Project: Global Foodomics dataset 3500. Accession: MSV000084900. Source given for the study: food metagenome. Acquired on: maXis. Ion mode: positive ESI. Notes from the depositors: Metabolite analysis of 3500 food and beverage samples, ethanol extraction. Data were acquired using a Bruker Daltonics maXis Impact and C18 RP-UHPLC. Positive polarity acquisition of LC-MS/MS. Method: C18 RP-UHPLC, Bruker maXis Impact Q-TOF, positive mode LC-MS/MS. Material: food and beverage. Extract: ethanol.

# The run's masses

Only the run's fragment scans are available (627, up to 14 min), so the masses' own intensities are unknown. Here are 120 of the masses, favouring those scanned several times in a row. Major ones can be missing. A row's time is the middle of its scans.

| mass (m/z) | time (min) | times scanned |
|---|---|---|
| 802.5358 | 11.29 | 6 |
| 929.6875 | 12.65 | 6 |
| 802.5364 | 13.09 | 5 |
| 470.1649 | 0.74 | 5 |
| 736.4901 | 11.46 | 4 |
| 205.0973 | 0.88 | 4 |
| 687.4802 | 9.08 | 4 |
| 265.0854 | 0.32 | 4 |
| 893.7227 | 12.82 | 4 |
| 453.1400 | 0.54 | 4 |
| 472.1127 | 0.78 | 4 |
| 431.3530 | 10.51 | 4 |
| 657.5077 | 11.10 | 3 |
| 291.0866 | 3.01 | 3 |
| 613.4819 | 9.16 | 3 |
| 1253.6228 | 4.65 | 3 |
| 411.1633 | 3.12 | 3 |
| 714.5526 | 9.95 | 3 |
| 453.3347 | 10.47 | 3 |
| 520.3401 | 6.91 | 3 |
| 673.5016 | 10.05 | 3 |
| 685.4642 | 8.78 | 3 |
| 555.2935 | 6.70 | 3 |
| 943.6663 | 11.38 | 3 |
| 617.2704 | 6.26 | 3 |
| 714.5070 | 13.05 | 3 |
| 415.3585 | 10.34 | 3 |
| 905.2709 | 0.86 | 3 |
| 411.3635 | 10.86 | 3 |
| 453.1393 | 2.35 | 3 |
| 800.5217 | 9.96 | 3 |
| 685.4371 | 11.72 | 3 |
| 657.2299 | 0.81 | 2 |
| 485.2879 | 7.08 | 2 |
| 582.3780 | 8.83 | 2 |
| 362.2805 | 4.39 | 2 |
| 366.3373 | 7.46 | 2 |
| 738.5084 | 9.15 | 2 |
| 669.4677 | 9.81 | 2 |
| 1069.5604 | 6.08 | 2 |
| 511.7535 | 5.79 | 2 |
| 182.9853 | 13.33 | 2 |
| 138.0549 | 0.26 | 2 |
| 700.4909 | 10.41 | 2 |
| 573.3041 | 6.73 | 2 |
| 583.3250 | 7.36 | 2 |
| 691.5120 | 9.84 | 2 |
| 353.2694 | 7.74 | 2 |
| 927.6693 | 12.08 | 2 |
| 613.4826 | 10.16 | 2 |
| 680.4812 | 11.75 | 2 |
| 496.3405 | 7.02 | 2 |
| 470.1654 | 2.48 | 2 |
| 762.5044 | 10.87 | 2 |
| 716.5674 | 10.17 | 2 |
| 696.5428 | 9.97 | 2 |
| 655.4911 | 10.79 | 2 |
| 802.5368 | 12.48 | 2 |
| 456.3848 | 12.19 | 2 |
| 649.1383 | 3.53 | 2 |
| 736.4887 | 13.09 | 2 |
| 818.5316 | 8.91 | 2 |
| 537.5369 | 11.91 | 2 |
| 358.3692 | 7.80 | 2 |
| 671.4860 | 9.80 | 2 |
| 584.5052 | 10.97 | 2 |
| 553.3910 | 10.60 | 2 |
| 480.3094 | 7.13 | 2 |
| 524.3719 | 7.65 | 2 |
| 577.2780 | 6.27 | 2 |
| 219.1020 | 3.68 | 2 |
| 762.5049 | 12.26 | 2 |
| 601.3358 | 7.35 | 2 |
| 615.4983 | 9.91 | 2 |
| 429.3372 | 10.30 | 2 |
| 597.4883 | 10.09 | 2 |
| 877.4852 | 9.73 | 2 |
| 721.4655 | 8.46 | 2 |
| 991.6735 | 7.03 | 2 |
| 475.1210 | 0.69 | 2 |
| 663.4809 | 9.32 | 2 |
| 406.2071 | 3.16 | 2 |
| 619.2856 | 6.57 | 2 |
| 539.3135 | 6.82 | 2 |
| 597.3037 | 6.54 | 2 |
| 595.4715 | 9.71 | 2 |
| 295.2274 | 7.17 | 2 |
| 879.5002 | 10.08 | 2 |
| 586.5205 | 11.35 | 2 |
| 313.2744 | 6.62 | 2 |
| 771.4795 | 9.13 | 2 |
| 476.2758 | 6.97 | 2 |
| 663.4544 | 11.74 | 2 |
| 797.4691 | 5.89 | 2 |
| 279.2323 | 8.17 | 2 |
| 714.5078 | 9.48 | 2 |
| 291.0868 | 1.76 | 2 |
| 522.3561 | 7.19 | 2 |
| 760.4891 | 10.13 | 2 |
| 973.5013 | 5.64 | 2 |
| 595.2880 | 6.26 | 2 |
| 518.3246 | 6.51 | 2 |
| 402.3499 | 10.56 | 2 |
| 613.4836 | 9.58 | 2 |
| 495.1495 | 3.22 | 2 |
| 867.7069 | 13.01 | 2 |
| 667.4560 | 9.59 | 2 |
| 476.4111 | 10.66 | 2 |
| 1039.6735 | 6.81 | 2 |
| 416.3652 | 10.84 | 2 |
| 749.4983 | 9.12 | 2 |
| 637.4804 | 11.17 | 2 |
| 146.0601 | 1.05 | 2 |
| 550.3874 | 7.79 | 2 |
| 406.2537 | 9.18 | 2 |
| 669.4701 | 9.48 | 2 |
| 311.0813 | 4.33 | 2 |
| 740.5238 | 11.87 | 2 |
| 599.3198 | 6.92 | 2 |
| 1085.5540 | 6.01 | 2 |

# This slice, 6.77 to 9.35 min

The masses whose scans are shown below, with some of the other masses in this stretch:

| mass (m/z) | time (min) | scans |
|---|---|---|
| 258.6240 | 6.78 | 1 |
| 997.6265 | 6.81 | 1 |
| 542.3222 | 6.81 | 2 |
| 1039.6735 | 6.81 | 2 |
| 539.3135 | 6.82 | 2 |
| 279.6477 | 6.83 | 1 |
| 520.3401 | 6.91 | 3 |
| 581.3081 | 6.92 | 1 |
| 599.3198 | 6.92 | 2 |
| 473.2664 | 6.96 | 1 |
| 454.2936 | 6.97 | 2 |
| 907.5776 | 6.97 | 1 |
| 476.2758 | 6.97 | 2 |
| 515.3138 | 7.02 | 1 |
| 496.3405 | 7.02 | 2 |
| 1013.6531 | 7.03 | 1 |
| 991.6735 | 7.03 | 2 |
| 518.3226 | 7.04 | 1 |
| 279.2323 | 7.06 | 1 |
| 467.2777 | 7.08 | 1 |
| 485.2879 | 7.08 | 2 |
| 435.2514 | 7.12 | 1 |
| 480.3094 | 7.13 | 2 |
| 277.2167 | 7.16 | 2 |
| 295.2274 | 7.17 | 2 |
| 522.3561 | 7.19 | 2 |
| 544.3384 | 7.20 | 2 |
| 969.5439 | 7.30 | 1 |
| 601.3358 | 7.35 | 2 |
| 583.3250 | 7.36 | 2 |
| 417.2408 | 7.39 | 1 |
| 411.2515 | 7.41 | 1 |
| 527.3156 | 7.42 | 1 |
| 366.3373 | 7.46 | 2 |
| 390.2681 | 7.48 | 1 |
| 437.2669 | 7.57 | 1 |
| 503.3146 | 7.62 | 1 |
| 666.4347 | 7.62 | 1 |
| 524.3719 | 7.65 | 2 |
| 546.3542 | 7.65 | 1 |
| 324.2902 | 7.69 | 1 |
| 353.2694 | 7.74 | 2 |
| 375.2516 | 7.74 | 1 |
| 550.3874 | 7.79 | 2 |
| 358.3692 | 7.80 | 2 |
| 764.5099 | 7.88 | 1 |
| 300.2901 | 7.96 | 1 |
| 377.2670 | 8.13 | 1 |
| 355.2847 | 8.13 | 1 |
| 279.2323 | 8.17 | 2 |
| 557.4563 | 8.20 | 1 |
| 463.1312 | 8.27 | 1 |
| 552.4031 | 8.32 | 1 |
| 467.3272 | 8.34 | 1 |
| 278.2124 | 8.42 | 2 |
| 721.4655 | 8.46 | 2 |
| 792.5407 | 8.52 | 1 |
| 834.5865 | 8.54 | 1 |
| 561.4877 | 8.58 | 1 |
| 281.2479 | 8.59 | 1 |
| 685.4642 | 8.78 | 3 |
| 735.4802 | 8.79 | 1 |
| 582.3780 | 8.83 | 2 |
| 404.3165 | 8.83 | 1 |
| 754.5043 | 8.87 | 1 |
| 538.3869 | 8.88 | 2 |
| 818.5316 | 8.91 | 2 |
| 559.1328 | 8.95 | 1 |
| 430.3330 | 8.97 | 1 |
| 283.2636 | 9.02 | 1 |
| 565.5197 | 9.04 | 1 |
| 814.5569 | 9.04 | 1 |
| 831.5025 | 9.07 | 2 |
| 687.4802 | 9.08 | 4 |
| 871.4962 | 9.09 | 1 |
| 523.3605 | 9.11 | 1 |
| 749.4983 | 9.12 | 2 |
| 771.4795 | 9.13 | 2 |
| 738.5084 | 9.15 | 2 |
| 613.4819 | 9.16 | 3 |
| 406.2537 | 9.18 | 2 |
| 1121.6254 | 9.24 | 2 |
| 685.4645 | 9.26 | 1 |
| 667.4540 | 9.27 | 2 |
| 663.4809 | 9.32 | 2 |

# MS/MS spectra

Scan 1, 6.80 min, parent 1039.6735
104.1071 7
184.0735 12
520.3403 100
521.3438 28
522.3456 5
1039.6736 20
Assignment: Best ion formula, uncertain: C52H101N2O14P2+. Much of the strong signal is not assigned to this ion.

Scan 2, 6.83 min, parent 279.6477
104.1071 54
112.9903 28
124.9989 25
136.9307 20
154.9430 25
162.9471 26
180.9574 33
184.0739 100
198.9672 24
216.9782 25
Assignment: Likely inorganic or metal-containing ion. A better scan would help confirm this. Estimated probability 0.74.

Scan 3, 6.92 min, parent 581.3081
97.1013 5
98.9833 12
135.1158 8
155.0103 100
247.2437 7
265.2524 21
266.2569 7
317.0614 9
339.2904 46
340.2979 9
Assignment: Tentatively the lipid LPI 18:1 (C27H51O12P, [M+H-H2O]+). Estimated probability 0.54.
Annotated peaks: 97.1013 = C7H13+; 98.9833 = H4O4P+; 155.0103 = C3H8O5P+; 265.2524 = C18H33O+; 339.2904 = C21H39O3+

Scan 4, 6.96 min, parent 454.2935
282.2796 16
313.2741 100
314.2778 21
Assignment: LPE 16:0, C21H44NO7P, [M+H]+; lysophosphatidylethanolamine by its class-specific fragments. The spectrum gives chain length, not branching or attachment site.
Annotated peaks: 282.2796 = C18H36NO+ (loss of C3H9O6P); 313.2741 = C19H37O3+ (loss of C2H8NO4P)

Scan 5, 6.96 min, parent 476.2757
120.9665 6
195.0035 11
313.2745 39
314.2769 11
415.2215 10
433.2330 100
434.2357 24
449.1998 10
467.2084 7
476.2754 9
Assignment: Comes out with scan 4, and the two masses fit one molecule, C21H44NO7P, as [M+H]+ there and [M+Na]+ here. Tentatively the lipid LPE 16:0 (C21H44NO7P, [M+Na]+). Estimated probability 0.59.
Annotated peaks: 195.0035 = C3H9NaO6P+; 313.2745 = C19H37O3+ (loss of C2H7NNaO4P); 415.2215 = C19H37NaO6P+ (loss of C2H7NO); 433.2330 = C19H39NaO7P+ (loss of C2H5N); 476.2754 = C21H44NNaO7P+ precursor

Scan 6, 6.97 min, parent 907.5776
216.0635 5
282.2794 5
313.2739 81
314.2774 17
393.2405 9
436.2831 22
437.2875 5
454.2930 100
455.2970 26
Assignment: Appears at about the same time as scan 4, and the two masses fit one molecule, C21H44NO7P, as [M+H]+ there and [2M+H]+ here. That would make the ion C42H89N2O14P2+.
Annotated peaks: 216.0635 = C5H15NO6P+; 282.2794 = C18H36NO+; 313.2739 = C19H37O3+; 393.2405 = C19H38O6P+; 436.2831 = C21H43NO6P+; 454.2930 = C21H45NO7P+

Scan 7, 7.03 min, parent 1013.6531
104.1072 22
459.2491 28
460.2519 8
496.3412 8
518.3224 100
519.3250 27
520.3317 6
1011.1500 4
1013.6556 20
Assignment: Ion formula C48H100N2NaO14P2+; adduct and structure open. Estimated probability 0.99. Likely class: Glycerophospholipids.
Annotated peaks: 104.1072 = C5H14NO+

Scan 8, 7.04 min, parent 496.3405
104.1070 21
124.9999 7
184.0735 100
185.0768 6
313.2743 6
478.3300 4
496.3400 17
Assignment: Level 3: LPC 16:0 | C24H50NO7P | [M+H]+. The spectrum gives chain length, not branching or attachment site.
Annotated peaks: 104.1070 = C5H14NO+; 124.9999 = C2H6O4P+; 184.0735 = C5H15NO4P+; 313.2743 = C19H37O3+ (loss of C5H14NO4P); 478.3300 = C24H49NO6P+ (loss of H2O); 496.3400 = C24H51NO7P+ precursor

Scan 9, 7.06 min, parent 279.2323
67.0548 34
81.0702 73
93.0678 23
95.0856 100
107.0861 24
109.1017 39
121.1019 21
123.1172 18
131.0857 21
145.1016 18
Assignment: Ion formula C18H31O2+; adduct and structure open. Estimated probability 1.00. Likely class: Fatty Acyls.
Annotated peaks: 67.0548 = C5H7+; 81.0702 = C6H9+ (loss of C12H22O2); 95.0856 = C7H11+ (loss of C11H20O2); 107.0861 = C8H11+ (loss of C10H20O2); 109.1017 = C8H13+ (loss of C10H18O2); 121.1019 = C9H13+ (loss of C9H18O2); 123.1172 = C9H15+ (loss of C9H16O2); 131.0857 = C10H11+; 145.1016 = C11H13+

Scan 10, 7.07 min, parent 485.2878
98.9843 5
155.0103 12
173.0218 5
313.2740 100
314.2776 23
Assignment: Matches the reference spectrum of LPG 16:0: C22H45O9P, ion [M+H]+. (lysophosphatidylglycerol).
Annotated peaks: 155.0103 = C3H8O5P+; 173.0218 = C3H10O6P+; 313.2740 = C19H37O3+ (loss of C3H9O6P)

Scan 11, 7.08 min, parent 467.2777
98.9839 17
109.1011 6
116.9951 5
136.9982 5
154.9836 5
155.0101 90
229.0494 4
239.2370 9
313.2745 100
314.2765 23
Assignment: Elutes with scan 10, and together they fit one molecule, C22H45O9P, as [M+H]+ there and [M+H-H2O]+ here. So this ion is probably C22H44O8P+.
Annotated peaks: 98.9839 = H4O4P+; 109.1011 = C8H13+; 155.0101 = C3H8O5P+; 239.2370 = C16H31O+; 313.2745 = C19H37O3+ (loss of C3H7O5P)

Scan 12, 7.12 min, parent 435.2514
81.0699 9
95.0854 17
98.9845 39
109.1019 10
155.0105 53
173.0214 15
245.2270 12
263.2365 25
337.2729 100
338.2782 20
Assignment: Tentatively the lipid LPA 18:2 (C21H39O7P, [M+H]+). Estimated probability 0.58.
Annotated peaks: 81.0699 = C6H9+; 95.0854 = C7H11+; 98.9845 = H4O4P+; 109.1019 = C8H13+; 155.0105 = C3H8O5P+; 173.0214 = C3H10O6P+; 245.2270 = C18H29+; 263.2365 = C18H31O+ (loss of C3H9O6P); 337.2729 = C21H37O3+ (loss of H3PO4)

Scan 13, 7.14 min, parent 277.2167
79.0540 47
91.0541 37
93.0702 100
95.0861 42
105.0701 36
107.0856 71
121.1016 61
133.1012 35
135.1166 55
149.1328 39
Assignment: Ion formula C18H29O2+; adduct and structure open. Estimated probability 1.00.
Annotated peaks: 79.0540 = C6H7+ (loss of C12H22O2); 91.0541 = C7H7+ (loss of C11H22O2); 93.0702 = C7H9+ (loss of C11H20O2); 95.0861 = C7H11+ (loss of C11H18O2); 105.0701 = C8H9+ (loss of C10H20O2); 107.0856 = C8H11+ (loss of C10H18O2); 121.1016 = C9H13+ (loss of C9H16O2); 133.1012 = C10H13+ (loss of C8H16O2); 135.1166 = C10H15+ (loss of C8H14O2); 149.1328 = C11H17+ (loss of C7H12O2)

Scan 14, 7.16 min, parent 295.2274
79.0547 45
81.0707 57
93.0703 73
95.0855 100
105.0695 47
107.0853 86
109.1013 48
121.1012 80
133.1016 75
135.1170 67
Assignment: Ion formula C18H31O3+; adduct and structure open. Estimated probability 1.00.
Annotated peaks: 79.0547 = C6H7+; 81.0707 = C6H9+; 93.0703 = C7H9+; 95.0855 = C7H11+; 105.0695 = C8H9+ (loss of C10H22O3); 107.0853 = C8H11+ (loss of C10H20O3); 109.1013 = C8H13+ (loss of C10H18O3); 121.1012 = C9H13+ (loss of C9H18O3); 133.1016 = C10H13+ (loss of C8H18O3); 135.1170 = C10H15+ (loss of C8H16O3)

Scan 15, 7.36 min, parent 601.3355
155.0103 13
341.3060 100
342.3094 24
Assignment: Likely the lipid LPI 18:0 (C27H53O12P, [M+H]+). Estimated probability 0.78.
Annotated peaks: 155.0103 = C3H8O5P+; 341.3060 = C21H41O3+

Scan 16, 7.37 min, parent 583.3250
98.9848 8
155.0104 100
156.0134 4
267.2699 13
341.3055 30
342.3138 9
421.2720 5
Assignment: Likely the lipid LPI 18:0 (C27H53O12P, [M+H-H2O]+). Estimated probability 0.77.
Annotated peaks: 98.9848 = H4O4P+; 155.0104 = C3H8O5P+; 341.3055 = C21H41O3+; 421.2720 = C21H42O6P+ (loss of C6H10O5)

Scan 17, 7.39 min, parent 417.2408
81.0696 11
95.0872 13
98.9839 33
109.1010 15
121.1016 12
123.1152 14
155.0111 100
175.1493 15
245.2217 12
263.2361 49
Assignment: Best ion formula, uncertain: C21H38O6P+. Estimated probability 0.64.
Ranked candidates for C21H37O6P [M+H]+: 43% CPA(18:2(9Z,12Z)/0:0), CCCCCC=CCC=CCCCCCCCC(=O)OCC1COP(=O)(O)O1; 57% none of these
Annotated peaks: 81.0696 = C6H9+; 98.9839 = H4O4P+; 109.1010 = C8H13+; 121.1016 = C9H13+; 155.0111 = C3H8O5P+; 263.2361 = C18H31O+ (loss of C3H7O5P)

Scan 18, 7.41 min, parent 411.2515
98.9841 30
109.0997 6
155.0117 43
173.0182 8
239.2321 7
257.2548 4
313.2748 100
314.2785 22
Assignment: Likely the lipid LPA 16:0 (C19H39O7P, [M+H]+). Another ion of the same compound would help confirm this. Estimated probability 0.75.
Annotated peaks: 98.9841 = H4O4P+; 313.2748 = C19H37O3+ (loss of H3PO4)

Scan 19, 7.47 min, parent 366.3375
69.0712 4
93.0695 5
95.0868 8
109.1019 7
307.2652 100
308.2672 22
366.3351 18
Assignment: Ion formula C23H44NO2+; adduct and structure open. A better scan would help confirm this.

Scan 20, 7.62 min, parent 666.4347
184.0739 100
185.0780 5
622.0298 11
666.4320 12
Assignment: Tentatively the lipid PC 25:1;O2 (C33H64NO10P, [M+H]+). Estimated probability 0.82.
Annotated peaks: 184.0739 = C5H15NO4P+; 666.4320 = C33H65NO10P+ precursor

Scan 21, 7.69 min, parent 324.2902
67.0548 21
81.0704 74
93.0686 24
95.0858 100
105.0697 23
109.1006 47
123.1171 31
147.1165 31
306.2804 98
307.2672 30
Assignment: Ion formula C20H38NO2+; adduct and structure open. Estimated probability 1.00.
Annotated peaks: 67.0548 = C5H7+; 81.0704 = C6H9+; 95.0858 = C7H11+; 105.0697 = C8H9+; 109.1006 = C8H13+; 123.1171 = C9H15+; 147.1165 = C11H15+; 306.2804 = C20H36NO+ (loss of H2O)

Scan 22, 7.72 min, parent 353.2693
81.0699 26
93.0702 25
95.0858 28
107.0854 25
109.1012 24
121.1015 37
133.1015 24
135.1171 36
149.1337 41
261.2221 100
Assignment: Ion C21H37O4+, likely [M+H]+ of C21H36O4; structure open. Estimated probability 0.98. Likely class: Fatty Acyls.
Annotated peaks: 81.0699 = C6H9+; 93.0702 = C7H9+; 95.0858 = C7H11+; 107.0854 = C8H11+; 109.1012 = C8H13+; 121.1015 = C9H13+; 133.1015 = C10H13+; 135.1171 = C10H15+; 261.2221 = C18H29O+ (loss of C3H8O3)

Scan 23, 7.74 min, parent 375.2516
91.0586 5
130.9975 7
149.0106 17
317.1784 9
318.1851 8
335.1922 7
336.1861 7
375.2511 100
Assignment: Appears at about the same time as scan 22, and the two masses fit one molecule, C21H36O4, as [M+H]+ there and [M+Na]+ here. The ion is then C21H36NaO4+.

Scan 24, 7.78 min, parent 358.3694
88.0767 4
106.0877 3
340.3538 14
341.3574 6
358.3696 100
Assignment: Ion formula C22H48NO2+; adduct and structure open. A better scan would help confirm this.

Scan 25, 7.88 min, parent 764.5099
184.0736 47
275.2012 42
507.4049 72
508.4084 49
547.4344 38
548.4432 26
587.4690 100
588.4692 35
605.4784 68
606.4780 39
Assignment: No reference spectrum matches. Formula: undetermined.

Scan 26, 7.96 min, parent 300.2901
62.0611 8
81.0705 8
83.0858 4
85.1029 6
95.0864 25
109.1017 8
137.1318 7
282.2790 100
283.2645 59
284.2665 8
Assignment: Likely Palmitoylethanolamide, CCCCCCCCCCCCCCCC(=O)NCCO or a close isomer (C18H37NO2, [M+H]+). Estimated probability 0.74. Likely class: Organonitrogen compounds.
Annotated peaks: 81.0705 = C6H9+; 83.0858 = C6H11+; 95.0864 = C7H11+; 109.1017 = C8H13+; 137.1318 = C10H17+; 282.2790 = C18H36NO+ (loss of H2O)

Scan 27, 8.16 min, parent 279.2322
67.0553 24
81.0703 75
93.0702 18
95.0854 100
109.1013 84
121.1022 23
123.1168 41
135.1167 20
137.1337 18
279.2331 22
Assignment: Likely the lipid FA 18:3 (C18H30O2, [M+H]+). Estimated probability 0.82.
Annotated peaks: 81.0703 = C6H9+ (loss of C12H22O2); 93.0702 = C7H9+ (loss of C11H22O2); 95.0854 = C7H11+ (loss of C11H20O2); 109.1013 = C8H13+ (loss of C10H18O2); 123.1168 = C9H15+ (loss of C9H16O2); 135.1167 = C10H15+ (loss of C8H16O2); 279.2331 = C18H31O2+ precursor

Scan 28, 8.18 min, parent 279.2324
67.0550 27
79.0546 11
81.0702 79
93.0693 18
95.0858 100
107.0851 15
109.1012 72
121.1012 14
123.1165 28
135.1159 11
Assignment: Ion formula C18H31O2+; adduct and structure open. Estimated probability 1.00. Likely class: Fatty Acyls.
Annotated peaks: 67.0550 = C5H7+; 79.0546 = C6H7+; 81.0702 = C6H9+ (loss of C12H22O2); 93.0693 = C7H9+ (loss of C11H22O2); 95.0858 = C7H11+ (loss of C11H20O2); 107.0851 = C8H11+ (loss of C10H20O2); 109.1012 = C8H13+ (loss of C10H18O2); 121.1012 = C9H13+ (loss of C9H18O2); 123.1165 = C9H15+ (loss of C9H16O2); 135.1159 = C10H15+ (loss of C8H16O2)

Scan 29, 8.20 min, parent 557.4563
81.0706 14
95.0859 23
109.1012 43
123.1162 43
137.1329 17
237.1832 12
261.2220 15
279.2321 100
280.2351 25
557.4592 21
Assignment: Elutes with scan 27, and together they fit one molecule, C18H30O2, as [M+H]+ there and [2M+H]+ here. That would make the ion C36H61O4+.
Annotated peaks: 81.0706 = C6H9+; 95.0859 = C7H11+; 109.1012 = C8H13+; 123.1162 = C9H15+; 137.1329 = C10H17+; 261.2220 = C18H29O+; 279.2321 = C18H31O2+; 557.4592 = C36H61O4+ precursor

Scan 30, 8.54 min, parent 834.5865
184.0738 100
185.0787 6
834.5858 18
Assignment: Likely the lipid PC 36:2;O3 (C44H84NO11P, [M+H]+). Estimated probability 0.75.
Annotated peaks: 184.0738 = C5H15NO4P+; 834.5858 = C44H85NO11P+ precursor

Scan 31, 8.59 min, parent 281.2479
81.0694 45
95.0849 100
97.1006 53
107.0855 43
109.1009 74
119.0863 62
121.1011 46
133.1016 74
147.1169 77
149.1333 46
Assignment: Ion formula C18H33O2+; adduct and structure open. Estimated probability 1.00. Likely class: Fatty Acyls.
Annotated peaks: 81.0694 = C6H9+; 95.0849 = C7H11+ (loss of C11H22O2); 97.1006 = C7H13+ (loss of C11H20O2); 107.0855 = C8H11+ (loss of C10H22O2); 109.1009 = C8H13+ (loss of C10H20O2); 119.0863 = C9H11+; 121.1011 = C9H13+ (loss of C9H20O2); 133.1016 = C10H13+; 147.1169 = C11H15+; 149.1333 = C11H17+ (loss of C7H16O2)

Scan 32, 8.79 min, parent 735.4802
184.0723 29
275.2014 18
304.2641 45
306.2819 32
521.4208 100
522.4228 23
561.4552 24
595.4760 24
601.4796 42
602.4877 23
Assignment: Best ion formula, uncertain: C40H67N2O10+. Estimated probability 0.54.
Annotated peaks: 275.2014 = C18H27O2+; 304.2641 = C20H34NO+; 521.4208 = C32H57O5+; 561.4552 = C38H59NO2+•

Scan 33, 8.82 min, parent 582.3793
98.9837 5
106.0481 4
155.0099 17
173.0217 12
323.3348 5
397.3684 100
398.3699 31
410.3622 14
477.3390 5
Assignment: Tentatively the lipid LPS 22:0 (C28H56NO9P, [M+H]+). Estimated probability 0.68.
Annotated peaks: 98.9837 = H4O4P+; 155.0099 = C3H8O5P+; 173.0217 = C3H10O6P+; 397.3684 = C25H49O3+ (loss of C3H8NO6P); 410.3622 = C25H48NO3+ (loss of C3H9O6P)

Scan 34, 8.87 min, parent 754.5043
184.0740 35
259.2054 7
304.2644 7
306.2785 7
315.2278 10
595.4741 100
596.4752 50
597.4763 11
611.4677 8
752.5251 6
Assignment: Ion formula C41H73NO9P+; adduct and structure open. Estimated probability 0.92. Likely class: Glycerophospholipids.
Annotated peaks: 184.0740 = C5H15NO4P+; 259.2054 = C18H27O+; 304.2644 = C20H34NO+; 306.2785 = C20H36NO+; 595.4741 = C39H63O4+; 611.4677 = C39H63O5+

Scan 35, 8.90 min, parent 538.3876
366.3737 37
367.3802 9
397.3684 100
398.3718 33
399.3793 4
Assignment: [M+H]+ of LPE 22:0, C27H56NO7P (rule-based lipid annotation).
Annotated peaks: 366.3737 = C24H48NO+ (loss of C3H9O6P); 397.3684 = C25H49O3+ (loss of C2H8NO4P)

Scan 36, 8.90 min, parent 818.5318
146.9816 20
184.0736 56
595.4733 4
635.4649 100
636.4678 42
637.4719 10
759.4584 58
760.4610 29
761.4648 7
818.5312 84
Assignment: Ion C44H78NNaO9P+, likely [M+Na]+ of C44H78NO9P; structure open. Estimated probability 0.82.
Annotated peaks: 146.9816 = C2H5NaO4P+; 595.4733 = C39H63O4+; 759.4584 = C41H69NaO9P+ (loss of C3H9N); 818.5312 = C44H78NNaO9P+ precursor

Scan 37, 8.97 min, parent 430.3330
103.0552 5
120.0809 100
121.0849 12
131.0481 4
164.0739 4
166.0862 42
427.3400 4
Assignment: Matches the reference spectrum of FA 18:1 amide of phenylalanine: C27H43NO3, ion [M+H]+. Class: N-acyl amide.
Annotated peaks: 103.0552 = C8H7+; 120.0809 = C8H10N+; 166.0862 = C9H12NO2+

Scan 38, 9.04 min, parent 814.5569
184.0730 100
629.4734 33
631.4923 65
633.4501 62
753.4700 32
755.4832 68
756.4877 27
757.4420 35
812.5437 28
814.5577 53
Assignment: Tentatively the lipid PC 36:4;O2 (C44H80NO10P, [M+H]+). Estimated probability 0.59.
Annotated peaks: 184.0730 = C5H15NO4P+; 629.4734 = C32H70O9P+ (loss of C12H11NO); 631.4923 = C39H67O6+ (loss of C5H14NO4P); 814.5577 = C44H81NO10P+ precursor

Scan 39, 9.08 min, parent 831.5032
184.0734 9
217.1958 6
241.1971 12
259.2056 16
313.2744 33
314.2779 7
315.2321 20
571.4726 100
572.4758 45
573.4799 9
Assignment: Tentatively the lipid PI 34:4 (C43H75O13P, [M+H]+). Estimated probability 0.50.
Annotated peaks: 217.1958 = C16H25+; 259.2056 = C18H27O+; 313.2744 = C19H37O3+; 315.2321 = C21H31O2+; 571.4726 = C37H63O4+

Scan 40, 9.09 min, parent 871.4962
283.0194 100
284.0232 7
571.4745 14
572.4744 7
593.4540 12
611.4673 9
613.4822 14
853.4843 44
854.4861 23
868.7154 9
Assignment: Likely the lipid PI 34:3;O (C43H77O14P, [M+Na]+). Estimated probability 0.72.
Annotated peaks: 283.0194 = C6H13NaO9P+; 611.4673 = C39H63O5+; 853.4843 = C43H75NaO13P+ (loss of H2O)

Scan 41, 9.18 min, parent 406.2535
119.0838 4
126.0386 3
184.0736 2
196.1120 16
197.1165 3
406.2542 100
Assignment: Ion C30H32N+, likely [M+H]+ of C30H31N; structure open. Estimated probability 0.89.
Annotated peaks: 196.1120 = C14H14N+; 406.2542 = C30H32N+ precursor

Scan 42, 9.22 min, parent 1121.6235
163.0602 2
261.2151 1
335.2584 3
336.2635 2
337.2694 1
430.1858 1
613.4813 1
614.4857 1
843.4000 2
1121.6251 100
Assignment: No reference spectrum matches. Formula: undetermined. Fragments with one fitting formula: 163.0602 C6H11O5+. Possible markers: 163.0602 (hexose oxonium).

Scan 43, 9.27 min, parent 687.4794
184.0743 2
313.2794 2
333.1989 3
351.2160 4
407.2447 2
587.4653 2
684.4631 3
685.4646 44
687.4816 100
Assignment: Best ion formula, uncertain: C38H70O8P+. The selected precursor is its M+2 isotope peak.

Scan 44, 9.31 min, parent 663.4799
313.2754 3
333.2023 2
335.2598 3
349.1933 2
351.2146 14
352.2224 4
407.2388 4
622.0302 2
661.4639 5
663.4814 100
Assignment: Ion C37H68NaO8+, likely [M+Na]+ of C37H68O8; structure open. Estimated probability 0.91.
Annotated peaks: 351.2146 = C18H32NaO5+; 663.4814 = C37H68NaO8+ precursor

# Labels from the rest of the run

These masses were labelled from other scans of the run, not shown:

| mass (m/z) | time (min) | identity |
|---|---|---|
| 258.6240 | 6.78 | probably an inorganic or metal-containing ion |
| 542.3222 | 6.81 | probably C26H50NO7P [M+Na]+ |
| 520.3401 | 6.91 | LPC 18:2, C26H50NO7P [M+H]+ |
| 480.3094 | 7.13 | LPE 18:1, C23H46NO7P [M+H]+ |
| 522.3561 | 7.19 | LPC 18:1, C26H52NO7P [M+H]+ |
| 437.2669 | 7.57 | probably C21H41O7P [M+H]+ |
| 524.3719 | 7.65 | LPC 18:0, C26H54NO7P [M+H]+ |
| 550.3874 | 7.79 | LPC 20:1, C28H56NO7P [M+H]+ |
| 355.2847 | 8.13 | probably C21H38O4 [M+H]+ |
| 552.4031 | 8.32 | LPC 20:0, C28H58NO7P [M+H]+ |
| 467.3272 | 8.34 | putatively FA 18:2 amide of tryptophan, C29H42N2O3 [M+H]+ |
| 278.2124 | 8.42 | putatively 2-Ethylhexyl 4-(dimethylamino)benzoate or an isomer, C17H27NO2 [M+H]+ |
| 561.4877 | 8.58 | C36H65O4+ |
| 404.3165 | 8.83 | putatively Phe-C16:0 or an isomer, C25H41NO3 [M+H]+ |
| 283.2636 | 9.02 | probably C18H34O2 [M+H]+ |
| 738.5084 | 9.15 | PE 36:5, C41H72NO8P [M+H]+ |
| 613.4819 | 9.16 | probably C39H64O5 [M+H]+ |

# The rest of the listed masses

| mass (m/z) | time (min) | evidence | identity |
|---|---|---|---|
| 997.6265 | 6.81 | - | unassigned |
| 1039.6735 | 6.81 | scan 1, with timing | probably [2M+H]+ of the molecule that gives 542.3222 (C26H50NO7P) |
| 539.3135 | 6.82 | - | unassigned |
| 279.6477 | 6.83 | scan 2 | probably an inorganic or metal-containing ion |
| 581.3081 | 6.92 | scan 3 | tentatively LPI 18:1, C27H51O12P [M+H-H2O]+ |
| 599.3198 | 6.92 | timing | probably [M+H]+ of the molecule that gives 581.3081 (tentatively LPI 18:1) |
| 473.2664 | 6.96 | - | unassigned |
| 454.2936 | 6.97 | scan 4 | LPE 16:0, C21H44NO7P [M+H]+ |
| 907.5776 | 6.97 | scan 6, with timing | probably [2M+H]+ of the molecule that gives 454.2936 (LPE 16:0) |
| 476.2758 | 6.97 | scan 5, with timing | probably [M+Na]+ of the molecule that gives 454.2936 (LPE 16:0) |
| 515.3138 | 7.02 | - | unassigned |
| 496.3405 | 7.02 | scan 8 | LPC 16:0, C24H50NO7P [M+H]+ |
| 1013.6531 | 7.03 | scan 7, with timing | probably [2M+Na]+ of the molecule that gives 496.3405 (LPC 16:0) |
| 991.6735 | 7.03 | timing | probably [2M+H]+ of the molecule that gives 496.3405 (LPC 16:0) |
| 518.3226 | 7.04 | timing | probably [M+Na]+ of the molecule that gives 496.3405 (LPC 16:0) |
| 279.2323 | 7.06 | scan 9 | C18H31O2+ |
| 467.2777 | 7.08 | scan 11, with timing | probably [M+H-H2O]+ of the molecule that gives 485.2879 (putatively LPG 16:0) |
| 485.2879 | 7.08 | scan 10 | putatively LPG 16:0, C22H45O9P [M+H]+ |
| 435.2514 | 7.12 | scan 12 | tentatively LPA 18:2, C21H39O7P [M+H]+ |
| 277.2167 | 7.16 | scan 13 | C18H29O2+ |
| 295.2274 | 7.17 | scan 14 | C18H31O3+ |
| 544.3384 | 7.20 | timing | probably [M+Na]+ of the molecule that gives 522.3561 (LPC 18:1) |
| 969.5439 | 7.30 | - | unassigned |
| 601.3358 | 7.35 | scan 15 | likely LPI 18:0, C27H53O12P [M+H]+ |
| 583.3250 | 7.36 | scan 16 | likely LPI 18:0, C27H53O12P [M+H-H2O]+ |
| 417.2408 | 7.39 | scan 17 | tentatively C21H38O6P+ |
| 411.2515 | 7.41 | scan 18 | likely LPA 16:0, C19H39O7P [M+H]+ |
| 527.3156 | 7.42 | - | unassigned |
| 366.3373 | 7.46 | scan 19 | probably C23H44NO2+ |
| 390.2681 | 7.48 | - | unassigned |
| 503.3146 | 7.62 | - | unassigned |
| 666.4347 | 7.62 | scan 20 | tentatively PC 25:1;O2, C33H64NO10P [M+H]+ |
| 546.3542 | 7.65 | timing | probably [M+Na]+ of the molecule that gives 524.3719 (LPC 18:0) |
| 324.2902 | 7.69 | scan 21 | C20H38NO2+ |
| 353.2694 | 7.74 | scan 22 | probably C21H36O4 [M+H]+ |
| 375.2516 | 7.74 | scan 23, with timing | probably [M+Na]+ of the molecule that gives 353.2694 (C21H36O4) |
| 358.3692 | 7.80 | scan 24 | probably C22H48NO2+ |
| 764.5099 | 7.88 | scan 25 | unassigned |
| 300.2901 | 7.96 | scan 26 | likely Palmitoylethanolamide or an isomer, C18H37NO2 [M+H]+ |
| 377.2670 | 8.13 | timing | probably [M+Na]+ of the molecule that gives 355.2847 (C21H38O4) |
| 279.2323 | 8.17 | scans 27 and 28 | likely FA 18:3, C18H30O2 [M+H]+ |
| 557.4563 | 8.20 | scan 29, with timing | probably [2M+H]+ of the molecule that gives 279.2323 (likely FA 18:3) |
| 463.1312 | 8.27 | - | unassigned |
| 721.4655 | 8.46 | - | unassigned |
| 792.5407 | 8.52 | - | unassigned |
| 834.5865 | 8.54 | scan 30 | likely PC 36:2;O3, C44H84NO11P [M+H]+ |
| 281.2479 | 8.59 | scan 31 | C18H33O2+ |
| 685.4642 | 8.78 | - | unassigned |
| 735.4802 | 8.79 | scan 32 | tentatively C40H67N2O10+ |
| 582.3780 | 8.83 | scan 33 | tentatively LPS 22:0, C28H56NO9P [M+H]+ |
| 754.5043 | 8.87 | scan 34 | C41H73NO9P+ |
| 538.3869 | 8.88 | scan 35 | LPE 22:0, C27H56NO7P [M+H]+ |
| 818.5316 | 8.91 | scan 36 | probably C44H78NO9P [M+Na]+ |
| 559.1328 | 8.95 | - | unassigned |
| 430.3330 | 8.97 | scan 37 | putatively FA 18:1 amide of phenylalanine, C27H43NO3 [M+H]+ |
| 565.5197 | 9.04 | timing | probably [2M+H]+ of the molecule that gives 283.2636 (C18H34O2) |
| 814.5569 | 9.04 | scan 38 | tentatively PC 36:4;O2, C44H80NO10P [M+H]+ |
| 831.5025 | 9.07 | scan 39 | tentatively PI 34:4, C43H75O13P [M+H]+ |
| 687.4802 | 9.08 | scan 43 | perhaps an isotope peak of C38H70O8P+ |
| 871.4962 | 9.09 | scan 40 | likely PI 34:3;O, C43H77O14P [M+Na]+ |
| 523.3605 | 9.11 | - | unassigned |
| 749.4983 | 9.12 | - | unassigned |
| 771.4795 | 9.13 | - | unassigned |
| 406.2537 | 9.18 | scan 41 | probably C30H31N [M+H]+ |
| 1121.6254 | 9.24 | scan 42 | unassigned |
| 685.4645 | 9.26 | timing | probably [M+2Na-H]+ of the molecule that gives 663.4809 (C37H68O8) |
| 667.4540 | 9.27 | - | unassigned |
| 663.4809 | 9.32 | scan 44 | probably C37H68O8 [M+Na]+ |

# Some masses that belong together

- At 6.81 min, 2 masses probably come from one molecule, C26H50NO7P: 542.3222 [M+Na]+ and 1039.6735 [2M+H]+.
- At 6.92 min, 2 masses probably come from one molecule, tentatively LPI 18:1 (C27H51O12P): 581.3081 [M+H-H2O]+ and 599.3198 [M+H]+.
- At 6.97 min, 3 masses probably come from one molecule, LPE 16:0 (C21H44NO7P): 454.2936 [M+H]+, 476.2758 [M+Na]+ and 907.5776 [2M+H]+.
- At 7.02 min, 4 masses probably come from one molecule, LPC 16:0 (C24H50NO7P): 496.3405 [M+H]+, 518.3226 [M+Na]+, 991.6735 [2M+H]+ and 1013.6531 [2M+Na]+.
- At 7.08 min, 2 masses probably come from one molecule, putatively LPG 16:0 (C22H45O9P): 485.2879 [M+H]+ and 467.2777 [M+H-H2O]+.
- At 7.19 min, 2 masses probably come from one molecule, LPC 18:1 (C26H52NO7P): 522.3561 [M+H]+ and 544.3384 [M+Na]+.
- At 7.65 min, 2 masses probably come from one molecule, LPC 18:0 (C26H54NO7P): 524.3719 [M+H]+ and 546.3542 [M+Na]+.
- At 7.74 min, 2 masses probably come from one molecule, C21H36O4: 353.2694 [M+H]+ and 375.2516 [M+Na]+.
- At 8.13 min, 2 masses probably come from one molecule, C21H38O4: 355.2847 [M+H]+ and 377.2670 [M+Na]+.
- At 8.17 min, 2 masses probably come from one molecule, likely FA 18:3 (C18H30O2): 279.2323 [M+H]+ and 557.4563 [2M+H]+.
- At 9.02 min, 2 masses probably come from one molecule, C18H34O2: 283.2636 [M+H]+ and 565.5197 [2M+H]+.
- At 9.32 min, 2 masses probably come from one molecule, C37H68O8: 663.4809 [M+Na]+ and 685.4645 [M+2Na-H]+.